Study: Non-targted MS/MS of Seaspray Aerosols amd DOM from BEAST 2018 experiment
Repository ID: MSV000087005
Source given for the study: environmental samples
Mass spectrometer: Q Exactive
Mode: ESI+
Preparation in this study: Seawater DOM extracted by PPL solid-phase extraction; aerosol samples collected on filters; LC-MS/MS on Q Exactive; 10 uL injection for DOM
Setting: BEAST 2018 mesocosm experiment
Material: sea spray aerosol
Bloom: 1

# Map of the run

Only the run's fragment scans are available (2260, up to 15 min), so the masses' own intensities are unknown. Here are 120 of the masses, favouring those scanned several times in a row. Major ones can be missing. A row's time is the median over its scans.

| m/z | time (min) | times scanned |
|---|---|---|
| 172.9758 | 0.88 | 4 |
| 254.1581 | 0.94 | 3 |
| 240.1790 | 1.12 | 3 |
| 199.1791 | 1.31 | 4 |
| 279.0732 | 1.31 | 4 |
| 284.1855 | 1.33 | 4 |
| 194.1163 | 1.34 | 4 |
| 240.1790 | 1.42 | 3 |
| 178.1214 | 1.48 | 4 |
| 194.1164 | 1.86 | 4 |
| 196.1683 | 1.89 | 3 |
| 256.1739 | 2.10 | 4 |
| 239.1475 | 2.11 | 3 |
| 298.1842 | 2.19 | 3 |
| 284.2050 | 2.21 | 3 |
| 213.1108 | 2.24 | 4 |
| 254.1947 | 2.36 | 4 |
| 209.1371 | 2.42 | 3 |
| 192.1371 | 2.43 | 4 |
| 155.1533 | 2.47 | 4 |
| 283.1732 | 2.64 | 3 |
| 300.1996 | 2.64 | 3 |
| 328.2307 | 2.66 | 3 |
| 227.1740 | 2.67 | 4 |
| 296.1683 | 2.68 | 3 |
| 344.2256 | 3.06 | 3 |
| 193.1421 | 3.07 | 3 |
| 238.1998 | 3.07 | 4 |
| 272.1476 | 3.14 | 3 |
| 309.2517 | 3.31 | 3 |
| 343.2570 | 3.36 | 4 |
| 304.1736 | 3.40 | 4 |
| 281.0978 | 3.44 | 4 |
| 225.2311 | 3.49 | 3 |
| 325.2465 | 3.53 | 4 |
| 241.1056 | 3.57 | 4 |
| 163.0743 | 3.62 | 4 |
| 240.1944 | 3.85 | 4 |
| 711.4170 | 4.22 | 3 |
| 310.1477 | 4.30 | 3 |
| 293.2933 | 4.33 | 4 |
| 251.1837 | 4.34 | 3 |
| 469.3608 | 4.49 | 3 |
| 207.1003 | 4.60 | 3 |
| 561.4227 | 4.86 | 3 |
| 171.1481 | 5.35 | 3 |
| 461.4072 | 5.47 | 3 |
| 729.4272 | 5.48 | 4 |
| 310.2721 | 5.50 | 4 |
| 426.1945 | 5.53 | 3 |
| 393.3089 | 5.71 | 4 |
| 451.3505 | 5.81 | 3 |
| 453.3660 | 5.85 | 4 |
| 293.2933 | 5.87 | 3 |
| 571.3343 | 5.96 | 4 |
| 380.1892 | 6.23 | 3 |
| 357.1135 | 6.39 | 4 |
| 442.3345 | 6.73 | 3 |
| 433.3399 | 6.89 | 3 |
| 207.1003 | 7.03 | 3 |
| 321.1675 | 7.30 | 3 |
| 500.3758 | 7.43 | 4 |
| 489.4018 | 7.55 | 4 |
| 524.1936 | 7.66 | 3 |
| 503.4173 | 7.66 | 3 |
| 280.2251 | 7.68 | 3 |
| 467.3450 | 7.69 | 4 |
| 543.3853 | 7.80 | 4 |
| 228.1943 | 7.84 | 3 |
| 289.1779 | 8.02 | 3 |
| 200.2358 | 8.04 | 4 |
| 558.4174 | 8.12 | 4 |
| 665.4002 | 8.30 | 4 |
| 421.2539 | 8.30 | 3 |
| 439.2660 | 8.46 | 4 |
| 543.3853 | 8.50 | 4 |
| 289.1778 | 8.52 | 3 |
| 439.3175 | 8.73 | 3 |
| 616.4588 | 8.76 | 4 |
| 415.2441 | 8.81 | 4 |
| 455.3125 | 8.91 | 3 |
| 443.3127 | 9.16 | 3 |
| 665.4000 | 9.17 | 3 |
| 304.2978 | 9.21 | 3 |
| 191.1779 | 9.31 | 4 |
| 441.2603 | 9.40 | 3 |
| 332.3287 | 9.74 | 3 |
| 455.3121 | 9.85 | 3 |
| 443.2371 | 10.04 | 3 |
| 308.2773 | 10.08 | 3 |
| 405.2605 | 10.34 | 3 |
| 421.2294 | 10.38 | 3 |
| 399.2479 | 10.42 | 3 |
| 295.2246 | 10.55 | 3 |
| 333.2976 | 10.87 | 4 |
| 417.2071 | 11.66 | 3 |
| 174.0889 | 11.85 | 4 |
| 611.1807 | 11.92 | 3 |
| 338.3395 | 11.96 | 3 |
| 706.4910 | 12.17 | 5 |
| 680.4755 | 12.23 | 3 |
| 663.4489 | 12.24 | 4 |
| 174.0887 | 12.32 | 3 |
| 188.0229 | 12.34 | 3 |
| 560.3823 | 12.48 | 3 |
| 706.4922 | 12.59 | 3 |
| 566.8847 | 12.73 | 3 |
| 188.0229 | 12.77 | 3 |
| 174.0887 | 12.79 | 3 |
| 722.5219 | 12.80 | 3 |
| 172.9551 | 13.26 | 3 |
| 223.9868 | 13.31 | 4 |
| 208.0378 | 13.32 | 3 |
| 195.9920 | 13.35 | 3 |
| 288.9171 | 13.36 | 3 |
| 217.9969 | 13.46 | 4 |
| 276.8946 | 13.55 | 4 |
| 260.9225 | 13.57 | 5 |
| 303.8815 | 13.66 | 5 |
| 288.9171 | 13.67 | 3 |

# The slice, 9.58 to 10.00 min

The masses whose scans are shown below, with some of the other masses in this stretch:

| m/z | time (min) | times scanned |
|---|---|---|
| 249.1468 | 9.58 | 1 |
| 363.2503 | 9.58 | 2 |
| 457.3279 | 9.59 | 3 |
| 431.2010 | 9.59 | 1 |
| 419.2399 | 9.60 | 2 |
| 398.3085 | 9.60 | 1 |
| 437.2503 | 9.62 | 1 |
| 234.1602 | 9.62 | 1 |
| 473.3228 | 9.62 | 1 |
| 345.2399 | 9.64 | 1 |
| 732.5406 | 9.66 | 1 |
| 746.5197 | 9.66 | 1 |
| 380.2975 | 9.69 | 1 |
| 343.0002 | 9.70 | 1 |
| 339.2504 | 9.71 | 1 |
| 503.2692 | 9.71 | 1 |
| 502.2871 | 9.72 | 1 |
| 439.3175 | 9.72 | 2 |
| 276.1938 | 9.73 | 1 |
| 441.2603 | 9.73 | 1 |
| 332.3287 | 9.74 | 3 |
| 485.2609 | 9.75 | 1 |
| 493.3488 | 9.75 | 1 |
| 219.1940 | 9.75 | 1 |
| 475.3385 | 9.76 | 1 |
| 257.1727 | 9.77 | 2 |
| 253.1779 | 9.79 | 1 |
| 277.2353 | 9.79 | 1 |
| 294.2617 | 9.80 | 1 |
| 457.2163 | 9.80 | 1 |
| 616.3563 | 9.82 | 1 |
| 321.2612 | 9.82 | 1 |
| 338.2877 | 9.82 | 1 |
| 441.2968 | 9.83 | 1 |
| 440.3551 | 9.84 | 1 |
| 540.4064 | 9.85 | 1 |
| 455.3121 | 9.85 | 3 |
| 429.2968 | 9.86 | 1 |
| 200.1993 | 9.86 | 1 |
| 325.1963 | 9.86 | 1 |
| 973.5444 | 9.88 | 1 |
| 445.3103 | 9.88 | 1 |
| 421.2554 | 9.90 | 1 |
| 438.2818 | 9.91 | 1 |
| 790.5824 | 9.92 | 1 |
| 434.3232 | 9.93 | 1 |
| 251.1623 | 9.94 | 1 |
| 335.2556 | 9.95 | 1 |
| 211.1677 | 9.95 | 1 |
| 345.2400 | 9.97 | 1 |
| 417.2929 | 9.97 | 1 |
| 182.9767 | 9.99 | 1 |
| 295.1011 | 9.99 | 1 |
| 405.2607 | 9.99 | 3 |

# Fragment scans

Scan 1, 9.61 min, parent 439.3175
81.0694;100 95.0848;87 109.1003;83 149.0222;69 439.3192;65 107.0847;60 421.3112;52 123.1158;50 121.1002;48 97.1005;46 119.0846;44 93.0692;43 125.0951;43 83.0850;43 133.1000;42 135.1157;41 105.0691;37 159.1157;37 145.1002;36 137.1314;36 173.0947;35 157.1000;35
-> Ion formula C29H43O3+; adduct and structure open.
Fragment ions:
439.3192 C29H43O3+ precursor
173.0947 C12H13O+
159.1157 C12H15+
157.1000 C12H13+
149.0222 C8H5O3+
145.1002 C11H13+
137.1314 C10H17+
135.1157 C10H15+
133.1000 C10H13+
125.0951 C8H13O+
123.1158 C9H15+
121.1002 C9H13+
119.0846 C9H11+
109.1003 C8H13+
107.0847 C8H11+
105.0691 C8H9+
97.1005 C7H13+
95.0848 C7H11+
93.0692 C7H9+
83.0850 C6H11+
81.0694 C6H9+

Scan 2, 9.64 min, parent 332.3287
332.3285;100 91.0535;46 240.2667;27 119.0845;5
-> Ion formula C23H42N+; adduct and structure open. Likely class: Benzene and substituted derivatives.
Fragment ions:
332.3285 C23H42N+ precursor
240.2667 C16H34N+
119.0845 C9H11+
91.0535 C7H7+

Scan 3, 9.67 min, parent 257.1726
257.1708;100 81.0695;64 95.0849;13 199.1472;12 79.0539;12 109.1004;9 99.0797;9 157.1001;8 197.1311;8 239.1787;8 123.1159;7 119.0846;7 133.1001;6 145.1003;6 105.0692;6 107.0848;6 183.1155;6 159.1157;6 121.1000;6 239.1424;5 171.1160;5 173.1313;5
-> Tentative formulas, best first: C14H25O4+, score 0.55. Under C14H25O4+: peaks explained: 173.1313 C13H17+, 171.1160 C13H15+, 159.1157 C12H15+, 157.1001 C12H13+, 145.1003 C11H13+, 133.1001 C10H13+, 123.1159 C9H15+, 121.1000 C9H13+, 119.0846 C9H11+, 109.1004 C8H13+, 107.0848 C8H11+, 105.0692 C8H9+, 99.0797 C6H11O+, 95.0849 C7H11+, 81.0695 C6H9+, 79.0539 C6H7+. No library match.

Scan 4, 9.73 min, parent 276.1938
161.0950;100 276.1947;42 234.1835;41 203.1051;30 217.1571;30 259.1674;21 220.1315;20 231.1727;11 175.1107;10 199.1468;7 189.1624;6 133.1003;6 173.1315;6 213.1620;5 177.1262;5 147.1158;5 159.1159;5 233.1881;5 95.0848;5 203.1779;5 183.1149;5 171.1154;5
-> Ion formula C17H26NO2+; adduct and structure open.
Fragment ions:
276.1947 C17H26NO2+ precursor
259.1674 C17H23O2+
234.1835 C15H24NO+
233.1881 C16H25O+
231.1727 C16H23O+
220.1315 C13H18NO2+
217.1571 C15H21O+
213.1620 C16H21+
203.1779 C15H23+
203.1051 C13H15O2+
199.1468 C15H19+
189.1624 C14H21+
183.1149 C14H15+
177.1262 C12H17O+
175.1107 C12H15O+
173.1315 C13H17+
171.1154 C13H15+
161.0950 C11H13O+
159.1159 C12H15+
147.1158 C11H15+
133.1003 C10H13+
95.0848 C7H11+

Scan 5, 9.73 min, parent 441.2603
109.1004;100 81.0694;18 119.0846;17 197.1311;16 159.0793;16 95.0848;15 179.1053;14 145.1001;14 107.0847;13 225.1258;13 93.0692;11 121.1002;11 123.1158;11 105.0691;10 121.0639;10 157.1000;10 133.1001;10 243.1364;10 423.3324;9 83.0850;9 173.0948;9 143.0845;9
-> Ion formula probably C27H37O5+.
Fragment ions:
243.1364 C16H19O2+
225.1258 C16H17O+
197.1311 C15H17+
179.1053 C11H15O2+
173.0948 C12H13O+
159.0793 C11H11O+
157.1000 C12H13+
145.1001 C11H13+
143.0845 C11H11+
133.1001 C10H13+
123.1158 C9H15+
121.1002 C9H13+
121.0639 C8H9O+
119.0846 C9H11+
109.1004 C8H13+
107.0847 C8H11+
105.0691 C8H9+
95.0848 C7H11+
93.0692 C7H9+
83.0850 C6H11+
81.0694 C6H9+

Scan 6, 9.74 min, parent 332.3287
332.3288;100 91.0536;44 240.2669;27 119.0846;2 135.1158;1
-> Ion formula C23H42N+; adduct and structure open. Likely class: Benzene and substituted derivatives.
Fragment ions:
332.3288 C23H42N+ precursor
240.2669 C16H34N+
119.0846 C9H11+
91.0536 C7H7+

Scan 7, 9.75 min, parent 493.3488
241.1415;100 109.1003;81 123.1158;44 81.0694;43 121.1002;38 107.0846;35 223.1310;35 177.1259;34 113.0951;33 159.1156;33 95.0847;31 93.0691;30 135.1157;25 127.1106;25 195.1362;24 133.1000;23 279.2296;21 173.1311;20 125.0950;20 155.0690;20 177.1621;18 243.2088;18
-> Ion formula C29H49O6+; adduct and structure open.
Fragment ions:
279.2296 C18H31O2+
243.2088 C18H27+
241.1415 C13H21O4+
223.1310 C13H19O3+
195.1362 C12H19O2+
177.1621 C13H21+
177.1259 C12H17O+
173.1311 C13H17+
159.1156 C12H15+
155.0690 C8H11O3+
135.1157 C10H15+
133.1000 C10H13+
127.1106 C8H15O+
125.0950 C8H13O+
123.1158 C9H15+
121.1002 C9H13+
113.0951 C7H13O+
109.1003 C8H13+
107.0846 C8H11+
95.0847 C7H11+
93.0691 C7H9+
81.0694 C6H9+

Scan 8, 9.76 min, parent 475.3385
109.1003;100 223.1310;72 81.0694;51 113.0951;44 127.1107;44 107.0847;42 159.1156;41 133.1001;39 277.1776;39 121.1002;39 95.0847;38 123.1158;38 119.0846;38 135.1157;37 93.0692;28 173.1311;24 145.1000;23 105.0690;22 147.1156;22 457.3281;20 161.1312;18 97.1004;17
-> Ion formula C29H47O5+; adduct and structure open.
Fragment ions:
457.3281 C29H45O4+
277.1776 C17H25O3+
223.1310 C13H19O3+
173.1311 C13H17+
161.1312 C12H17+
159.1156 C12H15+
147.1156 C11H15+
145.1000 C11H13+
135.1157 C10H15+
133.1001 C10H13+
127.1107 C8H15O+
123.1158 C9H15+
121.1002 C9H13+
119.0846 C9H11+
113.0951 C7H13O+
109.1003 C8H13+
107.0847 C8H11+
105.0690 C8H9+
97.1004 C7H13+
95.0847 C7H11+
93.0692 C7H9+
81.0694 C6H9+

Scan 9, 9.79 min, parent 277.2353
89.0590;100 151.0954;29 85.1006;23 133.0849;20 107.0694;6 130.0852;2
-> Ion formula C15H33O4+; adduct and structure open. Likely class: Organooxygen compounds.
Fragment ions:
151.0954 C6H15O4+
107.0694 C4H11O3+
85.1006 C6H13+

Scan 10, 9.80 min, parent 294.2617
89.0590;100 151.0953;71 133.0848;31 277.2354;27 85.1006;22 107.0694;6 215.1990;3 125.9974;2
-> Ion C15H36NO4+, likely [M+NH4]+ of C15H32O4; structure open. Likely class: Organooxygen compounds.
Chance of each structure for C15H32O4 [M+NH4]+:
0.45 2-[2-(2-nonoxyethoxy)ethoxy]ethanol, CCCCCCCCCOCCOCCOCCO
0.04 2-[2-[2-(7-methyloctoxy)ethoxy]ethoxy]ethanol, CC(C)CCCCCCOCCOCCOCCO
0.51 none of these
Fragment ions:
277.2354 C15H33O4+
151.0953 C6H15O4+
107.0694 C4H11O3+
85.1006 C6H13+

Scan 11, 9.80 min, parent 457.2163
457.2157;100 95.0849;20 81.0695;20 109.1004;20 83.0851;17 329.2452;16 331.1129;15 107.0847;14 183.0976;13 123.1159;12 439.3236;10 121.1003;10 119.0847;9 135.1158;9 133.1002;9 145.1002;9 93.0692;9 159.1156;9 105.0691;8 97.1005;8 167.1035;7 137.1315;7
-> Ion C24H34NaO7+, likely [M+Na]+ of C24H34O7; structure open.
Fragment ions:
457.2157 C24H34NaO7+ precursor
331.1129 C16H20NaO6+
329.2452 C22H33O2+
183.0976 C8H16NaO3+
167.1035 C8H16NaO2+
159.1156 C12H15+
145.1002 C11H13+
137.1315 C10H17+
135.1158 C10H15+
133.1002 C10H13+
123.1159 C9H15+
121.1003 C9H13+
119.0847 C9H11+
109.1004 C8H13+
107.0847 C8H11+
105.0691 C8H9+
97.1005 C7H13+
95.0849 C7H11+
93.0692 C7H9+
83.0851 C6H11+
81.0695 C6H9+

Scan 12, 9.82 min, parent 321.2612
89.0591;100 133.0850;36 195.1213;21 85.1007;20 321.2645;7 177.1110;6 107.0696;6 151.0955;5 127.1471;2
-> Ion formula C17H37O5+; adduct and structure open. Likely class: Organooxygen compounds.
Fragment ions:
321.2645 C17H37O5+ precursor
195.1213 C8H19O5+
151.0955 C6H15O4+
107.0696 C4H11O3+
85.1007 C6H13+

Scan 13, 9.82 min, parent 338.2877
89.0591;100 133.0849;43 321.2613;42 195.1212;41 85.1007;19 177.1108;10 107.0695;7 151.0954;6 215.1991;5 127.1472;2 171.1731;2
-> Ion C17H40NO5+, likely [M+NH4]+ of C17H36O5; structure open. Likely class: Organooxygen compounds.
Chance of each structure for C17H36O5 [M+NH4]+:
0.34 2-[2-[2-(2-nonoxyethoxy)ethoxy]ethoxy]ethanol, CCCCCCCCCOCCOCCOCCOCCO
0.06 2-[2-[2-[2-(7-methyloctoxy)ethoxy]ethoxy]ethoxy]ethanol, CC(C)CCCCCCOCCOCCOCCOCCO
0.60 none of these
Fragment ions:
321.2613 C17H37O5+
195.1212 C8H19O5+
151.0954 C6H15O4+
107.0695 C4H11O3+
85.1007 C6H13+

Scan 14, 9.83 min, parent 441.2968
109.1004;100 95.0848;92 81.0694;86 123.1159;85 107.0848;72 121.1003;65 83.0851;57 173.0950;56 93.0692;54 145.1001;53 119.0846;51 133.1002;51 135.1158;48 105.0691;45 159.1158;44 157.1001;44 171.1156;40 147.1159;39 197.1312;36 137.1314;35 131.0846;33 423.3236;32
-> Ion formula C28H41O4+; adduct and structure open.
Fragment ions:
197.1312 C15H17+
173.0950 C12H13O+
171.1156 C13H15+
159.1158 C12H15+
157.1001 C12H13+
147.1159 C11H15+
145.1001 C11H13+
137.1314 C10H17+
135.1158 C10H15+
133.1002 C10H13+
131.0846 C10H11+
123.1159 C9H15+
121.1003 C9H13+
119.0846 C9H11+
109.1004 C8H13+
107.0848 C8H11+
105.0691 C8H9+
95.0848 C7H11+
93.0692 C7H9+
83.0851 C6H11+
81.0694 C6H9+

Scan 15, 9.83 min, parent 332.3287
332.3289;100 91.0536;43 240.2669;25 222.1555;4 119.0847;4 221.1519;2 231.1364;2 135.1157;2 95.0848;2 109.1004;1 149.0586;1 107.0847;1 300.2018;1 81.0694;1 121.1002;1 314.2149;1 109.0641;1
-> Benzyl-dimethyl-tetradecylammonium, CCCCCCCCCCCCCC[N+](C)(C)Cc1ccccc1 or a close isomer (C23H42N, [M]+). Likely class: Benzene and substituted derivatives.
Fragment ions:
332.3289 C23H42N+ precursor
240.2669 C16H34N+
135.1157 C10H15+
119.0847 C9H11+
95.0848 C7H11+
91.0536 C7H7+

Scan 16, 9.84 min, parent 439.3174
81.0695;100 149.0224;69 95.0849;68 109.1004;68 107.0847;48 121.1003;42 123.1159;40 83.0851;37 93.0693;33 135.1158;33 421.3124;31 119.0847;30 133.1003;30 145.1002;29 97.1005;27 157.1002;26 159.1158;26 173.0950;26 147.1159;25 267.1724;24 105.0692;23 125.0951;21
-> Ion formula probably C29H43O3+.
Fragment ions:
267.1724 C19H23O+
173.0950 C12H13O+
159.1158 C12H15+
157.1002 C12H13+
149.0224 C8H5O3+
147.1159 C11H15+
145.1002 C11H13+
135.1158 C10H15+
133.1003 C10H13+
125.0951 C8H13O+
123.1159 C9H15+
121.1003 C9H13+
119.0847 C9H11+
109.1004 C8H13+
107.0847 C8H11+
105.0692 C8H9+
97.1005 C7H13+
95.0849 C7H11+
93.0693 C7H9+
83.0851 C6H11+
81.0695 C6H9+

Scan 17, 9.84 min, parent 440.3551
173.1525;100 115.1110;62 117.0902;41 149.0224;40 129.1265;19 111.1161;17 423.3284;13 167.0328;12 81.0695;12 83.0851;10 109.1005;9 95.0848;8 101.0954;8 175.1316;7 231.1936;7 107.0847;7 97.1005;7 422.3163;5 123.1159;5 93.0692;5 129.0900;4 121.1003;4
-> Ion C22H50NO7+, likely [M+NH4]+ of C22H46O7; structure open. Likely class: Organooxygen compounds.
Chance of each structure for C22H46O7 [M+NH4]+:
0.24 CCCCOCC(C)OCC(C)OCC(C)OCC(C)OCC(C)OCC(C)O
0.07 CCCCOC(C)COC(C)COC(C)COC(C)COC(C)COC(C)CO
0.69 none of these
Fragment ions:
423.3284 C22H47O7+
231.1936 C13H27O3+
175.1316 C9H19O3+
173.1525 C10H21O2+
129.1265 C8H17O+
129.0900 C7H13O2+
123.1159 C9H15+
121.1003 C9H13+
117.0902 C6H13O2+
115.1110 C7H15O+
111.1161 C8H15+
109.1005 C8H13+
107.0847 C8H11+
101.0954 C6H13O+
97.1005 C7H13+
95.0848 C7H11+
93.0692 C7H9+
83.0851 C6H11+
81.0695 C6H9+

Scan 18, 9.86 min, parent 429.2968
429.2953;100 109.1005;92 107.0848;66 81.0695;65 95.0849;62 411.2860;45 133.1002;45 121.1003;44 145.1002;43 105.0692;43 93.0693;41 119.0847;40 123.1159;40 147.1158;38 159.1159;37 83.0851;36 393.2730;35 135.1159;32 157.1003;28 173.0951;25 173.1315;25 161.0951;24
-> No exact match. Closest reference: Bufalin, CC12CCC(O)CC1CCC1C2CCC2(C)C(c3ccc(=O)oc3)CCC12O ([M+H]+ 387.2530), shifted by +42.0470 (+C3H6). Formula C27H40O4, [M+H]+. The formula is firmer than the structure.
Fragment ions:
429.2953 C27H41O4+ precursor
411.2860 C27H39O3+
173.1315 C13H17+
173.0951 C12H13O+
161.0951 C11H13O+
159.1159 C12H15+
157.1003 C12H13+
147.1158 C11H15+
145.1002 C11H13+
135.1159 C10H15+
133.1002 C10H13+
123.1159 C9H15+
121.1003 C9H13+
119.0847 C9H11+
109.1005 C8H13+
107.0848 C8H11+
105.0692 C8H9+
95.0849 C7H11+
93.0693 C7H9+
83.0851 C6H11+
81.0695 C6H9+

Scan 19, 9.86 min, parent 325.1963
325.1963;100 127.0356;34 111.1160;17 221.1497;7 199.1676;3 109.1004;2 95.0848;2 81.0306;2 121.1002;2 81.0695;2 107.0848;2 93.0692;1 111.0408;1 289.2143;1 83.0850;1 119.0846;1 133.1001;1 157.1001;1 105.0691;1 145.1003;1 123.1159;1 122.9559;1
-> Ion C16H30NaO5+, likely [M+Na]+ of C16H30O5; structure open. Likely class: Carboxylic acids and derivatives.
Fragment ions:
325.1963 C16H30NaO5+ precursor
221.1497 C12H22NaO2+
199.1676 C12H23O2+
127.0356 C4H8NaO3+
121.1002 C9H13+
111.1160 C8H15+
109.1004 C8H13+
107.0848 C8H11+
95.0848 C7H11+
93.0692 C7H9+
81.0695 C6H9+
81.0306 C3H6NaO+

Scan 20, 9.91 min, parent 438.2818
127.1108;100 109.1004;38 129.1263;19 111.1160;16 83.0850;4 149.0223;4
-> Ion formula probably C24H40NO6+.
Fragment ions:
129.1263 C8H17O+
127.1108 C8H15O+
111.1160 C8H15+
109.1004 C8H13+

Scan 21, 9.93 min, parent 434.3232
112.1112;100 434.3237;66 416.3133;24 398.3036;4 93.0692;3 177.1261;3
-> Ion formula C26H44NO4+; adduct and structure open. Likely class: Steroids and steroid derivatives.
Fragment ions:
434.3237 C26H44NO4+ precursor
416.3133 C26H42NO3+
112.1112 C7H14N+

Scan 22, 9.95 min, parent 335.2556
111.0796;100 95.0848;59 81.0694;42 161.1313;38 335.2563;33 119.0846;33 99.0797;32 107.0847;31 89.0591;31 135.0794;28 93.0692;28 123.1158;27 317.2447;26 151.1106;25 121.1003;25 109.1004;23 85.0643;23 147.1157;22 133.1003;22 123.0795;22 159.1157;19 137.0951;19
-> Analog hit: Dihydrotestosterone | CC12CCC3C(CCC4CC(=O)CCC43C)C1CCC2O | [M+H]+ | delta +44.0262 | +C2H4O. Ion C21H35O3+, neutral C21H34O3. The formula is firmer than the structure.
Fragment ions:
335.2563 C21H35O3+ precursor
317.2447 C21H33O2+
161.1313 C12H17+
159.1157 C12H15+
151.1106 C10H15O+
147.1157 C11H15+
137.0951 C9H13O+
135.0794 C9H11O+
133.1003 C10H13+
123.1158 C9H15+
123.0795 C8H11O+
121.1003 C9H13+
119.0846 C9H11+
111.0796 C7H11O+
109.1004 C8H13+
107.0847 C8H11+
99.0797 C6H11O+
95.0848 C7H11+
93.0692 C7H9+
85.0643 C5H9O+
81.0694 C6H9+

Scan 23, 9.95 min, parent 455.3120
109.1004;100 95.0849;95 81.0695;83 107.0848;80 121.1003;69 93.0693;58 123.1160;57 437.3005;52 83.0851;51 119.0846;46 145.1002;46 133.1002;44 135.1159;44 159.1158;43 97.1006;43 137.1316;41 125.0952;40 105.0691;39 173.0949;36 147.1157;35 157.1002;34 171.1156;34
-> Ion formula C29H43O4+; adduct and structure open.
Fragment ions:
437.3005 C29H41O3+
173.0949 C12H13O+
171.1156 C13H15+
159.1158 C12H15+
157.1002 C12H13+
147.1157 C11H15+
145.1002 C11H13+
137.1316 C10H17+
135.1159 C10H15+
133.1002 C10H13+
125.0952 C8H13O+
123.1160 C9H15+
121.1003 C9H13+
119.0846 C9H11+
109.1004 C8H13+
107.0848 C8H11+
105.0691 C8H9+
97.1006 C7H13+
95.0849 C7H11+
93.0693 C7H9+
83.0851 C6H11+
81.0695 C6H9+

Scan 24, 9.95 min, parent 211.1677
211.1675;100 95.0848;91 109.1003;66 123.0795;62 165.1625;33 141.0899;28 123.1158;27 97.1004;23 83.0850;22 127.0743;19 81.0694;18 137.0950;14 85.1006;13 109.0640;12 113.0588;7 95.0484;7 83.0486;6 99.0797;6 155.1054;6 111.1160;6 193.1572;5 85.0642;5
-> Ion C13H23O2+, likely [M+H]+ of C13H22O2; structure open.
Fragment ions:
211.1675 C13H23O2+ precursor
193.1572 C13H21O+
165.1625 C12H21+
155.1054 C9H15O2+
141.0899 C8H13O2+
137.0950 C9H13O+
127.0743 C7H11O2+
123.1158 C9H15+
123.0795 C8H11O+
113.0588 C6H9O2+
111.1160 C8H15+
109.1003 C8H13+
109.0640 C7H9O+
99.0797 C6H11O+
97.1004 C7H13+
95.0848 C7H11+
95.0484 C6H7O+
85.1006 C6H13+
85.0642 C5H9O+
83.0850 C6H11+
83.0486 C5H7O+
81.0694 C6H9+

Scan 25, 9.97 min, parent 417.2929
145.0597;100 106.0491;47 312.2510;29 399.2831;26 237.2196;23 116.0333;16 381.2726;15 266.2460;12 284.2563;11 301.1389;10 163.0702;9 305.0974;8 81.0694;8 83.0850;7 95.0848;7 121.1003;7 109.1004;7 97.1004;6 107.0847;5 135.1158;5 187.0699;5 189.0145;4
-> Ion C21H41N2O6+, likely [M+H]+ of C21H40N2O6; structure open. Likely class: Carboxylic acids and derivatives.
Chance of each structure for C21H40N2O6 [M+H]+:
0.15 CCCCCCCCCCCCCC(O)CC(=O)NCC(=O)NC(CO)C(=O)O (in silico)
0.06 CC(C)CCCCCCCCCCC(O)CC(=O)NCC(=O)NC(CO)C(=O)O (in silico)
0.79 none of these
Fragment ions:
399.2831 C21H39N2O5+
381.2726 C21H37N2O4+
312.2510 C18H34NO3+
284.2563 C17H34NO2+
266.2460 C17H32NO+
237.2196 C16H29O+
187.0699 C7H11N2O4+
163.0702 C5H11N2O4+
145.0597 C5H9N2O3+
135.1158 C10H15+
121.1003 C9H13+
116.0333 C4H6NO3+
109.1004 C8H13+
107.0847 C8H11+
106.0491 C3H8NO3+
97.1004 C7H13+
95.0848 C7H11+
83.0850 C6H11+
81.0694 C6H9+

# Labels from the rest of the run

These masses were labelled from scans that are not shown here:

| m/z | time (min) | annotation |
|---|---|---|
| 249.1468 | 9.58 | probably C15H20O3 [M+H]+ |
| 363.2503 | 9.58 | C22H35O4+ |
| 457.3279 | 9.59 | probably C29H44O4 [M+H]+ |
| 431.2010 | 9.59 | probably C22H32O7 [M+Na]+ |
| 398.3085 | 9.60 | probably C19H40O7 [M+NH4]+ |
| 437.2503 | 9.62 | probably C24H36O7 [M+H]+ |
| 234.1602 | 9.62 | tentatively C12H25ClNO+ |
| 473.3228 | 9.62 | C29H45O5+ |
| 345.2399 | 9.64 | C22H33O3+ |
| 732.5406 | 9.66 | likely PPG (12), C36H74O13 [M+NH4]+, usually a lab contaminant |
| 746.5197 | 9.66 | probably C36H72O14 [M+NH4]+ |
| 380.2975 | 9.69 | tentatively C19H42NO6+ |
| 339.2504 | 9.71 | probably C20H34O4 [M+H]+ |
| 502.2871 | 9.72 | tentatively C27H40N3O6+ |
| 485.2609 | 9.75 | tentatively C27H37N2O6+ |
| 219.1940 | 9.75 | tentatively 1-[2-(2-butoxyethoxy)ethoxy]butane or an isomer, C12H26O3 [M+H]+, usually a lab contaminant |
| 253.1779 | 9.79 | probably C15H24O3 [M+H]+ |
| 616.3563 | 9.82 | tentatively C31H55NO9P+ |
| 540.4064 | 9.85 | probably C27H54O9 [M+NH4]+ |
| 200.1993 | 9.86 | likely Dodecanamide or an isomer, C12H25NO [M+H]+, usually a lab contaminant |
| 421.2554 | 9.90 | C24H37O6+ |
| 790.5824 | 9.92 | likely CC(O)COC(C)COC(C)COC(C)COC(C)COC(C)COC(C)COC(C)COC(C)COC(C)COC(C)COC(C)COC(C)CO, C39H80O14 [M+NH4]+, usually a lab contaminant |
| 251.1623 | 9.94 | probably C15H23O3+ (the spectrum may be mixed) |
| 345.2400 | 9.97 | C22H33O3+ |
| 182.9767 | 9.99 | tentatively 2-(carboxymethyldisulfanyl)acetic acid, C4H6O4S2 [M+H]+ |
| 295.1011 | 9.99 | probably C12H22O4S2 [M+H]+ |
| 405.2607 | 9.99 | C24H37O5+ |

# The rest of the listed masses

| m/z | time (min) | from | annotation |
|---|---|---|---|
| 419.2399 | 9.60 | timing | probably [M+H-H2O]+ of the molecule that gives 437.2503 (C24H36O7) |
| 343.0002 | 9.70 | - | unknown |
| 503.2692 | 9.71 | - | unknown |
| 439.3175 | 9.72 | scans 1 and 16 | C29H43O3+ |
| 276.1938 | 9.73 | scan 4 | C17H26NO2+ |
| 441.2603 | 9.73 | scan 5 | tentatively C27H37O5+ |
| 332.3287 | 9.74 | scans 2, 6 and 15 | Benzyl-dimethyl-tetradecylammonium or an isomer, C23H42N [M]+, usually a lab contaminant |
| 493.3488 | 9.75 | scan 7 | C29H49O6+ |
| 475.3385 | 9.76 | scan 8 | C29H47O5+ |
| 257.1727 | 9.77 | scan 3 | unknown |
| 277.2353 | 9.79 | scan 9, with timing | probably [M+H]+ of the molecule that gives 294.2617 (C15H32O4) |
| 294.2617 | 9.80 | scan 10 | probably C15H32O4 [M+NH4]+ |
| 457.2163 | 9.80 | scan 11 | probably C24H34O7 [M+Na]+ |
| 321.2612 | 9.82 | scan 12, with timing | probably [M+H]+ of the molecule that gives 338.2877 (C17H36O5) |
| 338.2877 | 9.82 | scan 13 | probably C17H36O5 [M+NH4]+ |
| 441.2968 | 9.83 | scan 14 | C28H41O4+ |
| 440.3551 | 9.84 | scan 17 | probably C22H46O7 [M+NH4]+ |
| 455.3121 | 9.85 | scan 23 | C29H43O4+ |
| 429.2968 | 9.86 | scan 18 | probably C27H40O4 [M+H]+ |
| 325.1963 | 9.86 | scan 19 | probably C16H30O5 [M+Na]+ |
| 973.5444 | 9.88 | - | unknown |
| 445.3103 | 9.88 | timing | probably [M+Na]+ of the molecule that gives 440.3551 (C22H46O7) |
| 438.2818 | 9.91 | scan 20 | tentatively C24H40NO6+ |
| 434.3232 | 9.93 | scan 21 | C26H44NO4+ |
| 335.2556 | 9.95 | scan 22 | probably C21H34O3 [M+H]+ |
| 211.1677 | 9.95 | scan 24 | probably C13H22O2 [M+H]+ |
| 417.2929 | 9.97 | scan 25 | probably C21H40N2O6 [M+H]+ |

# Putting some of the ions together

- At 9.62 min, 2 masses probably come from one molecule, C24H36O7: 437.2503 [M+H]+ and 419.2399 [M+H-H2O]+.
- At 9.80 min, 2 masses probably come from one molecule, C15H32O4: 294.2617 [M+NH4]+ and 277.2353 [M+H]+.
- At 9.82 min, 2 masses probably come from one molecule, C17H36O5: 338.2877 [M+NH4]+ and 321.2612 [M+H]+.
- At 9.84 min, 2 masses probably come from one molecule, C22H46O7: 440.3551 [M+NH4]+ and 445.3103 [M+Na]+.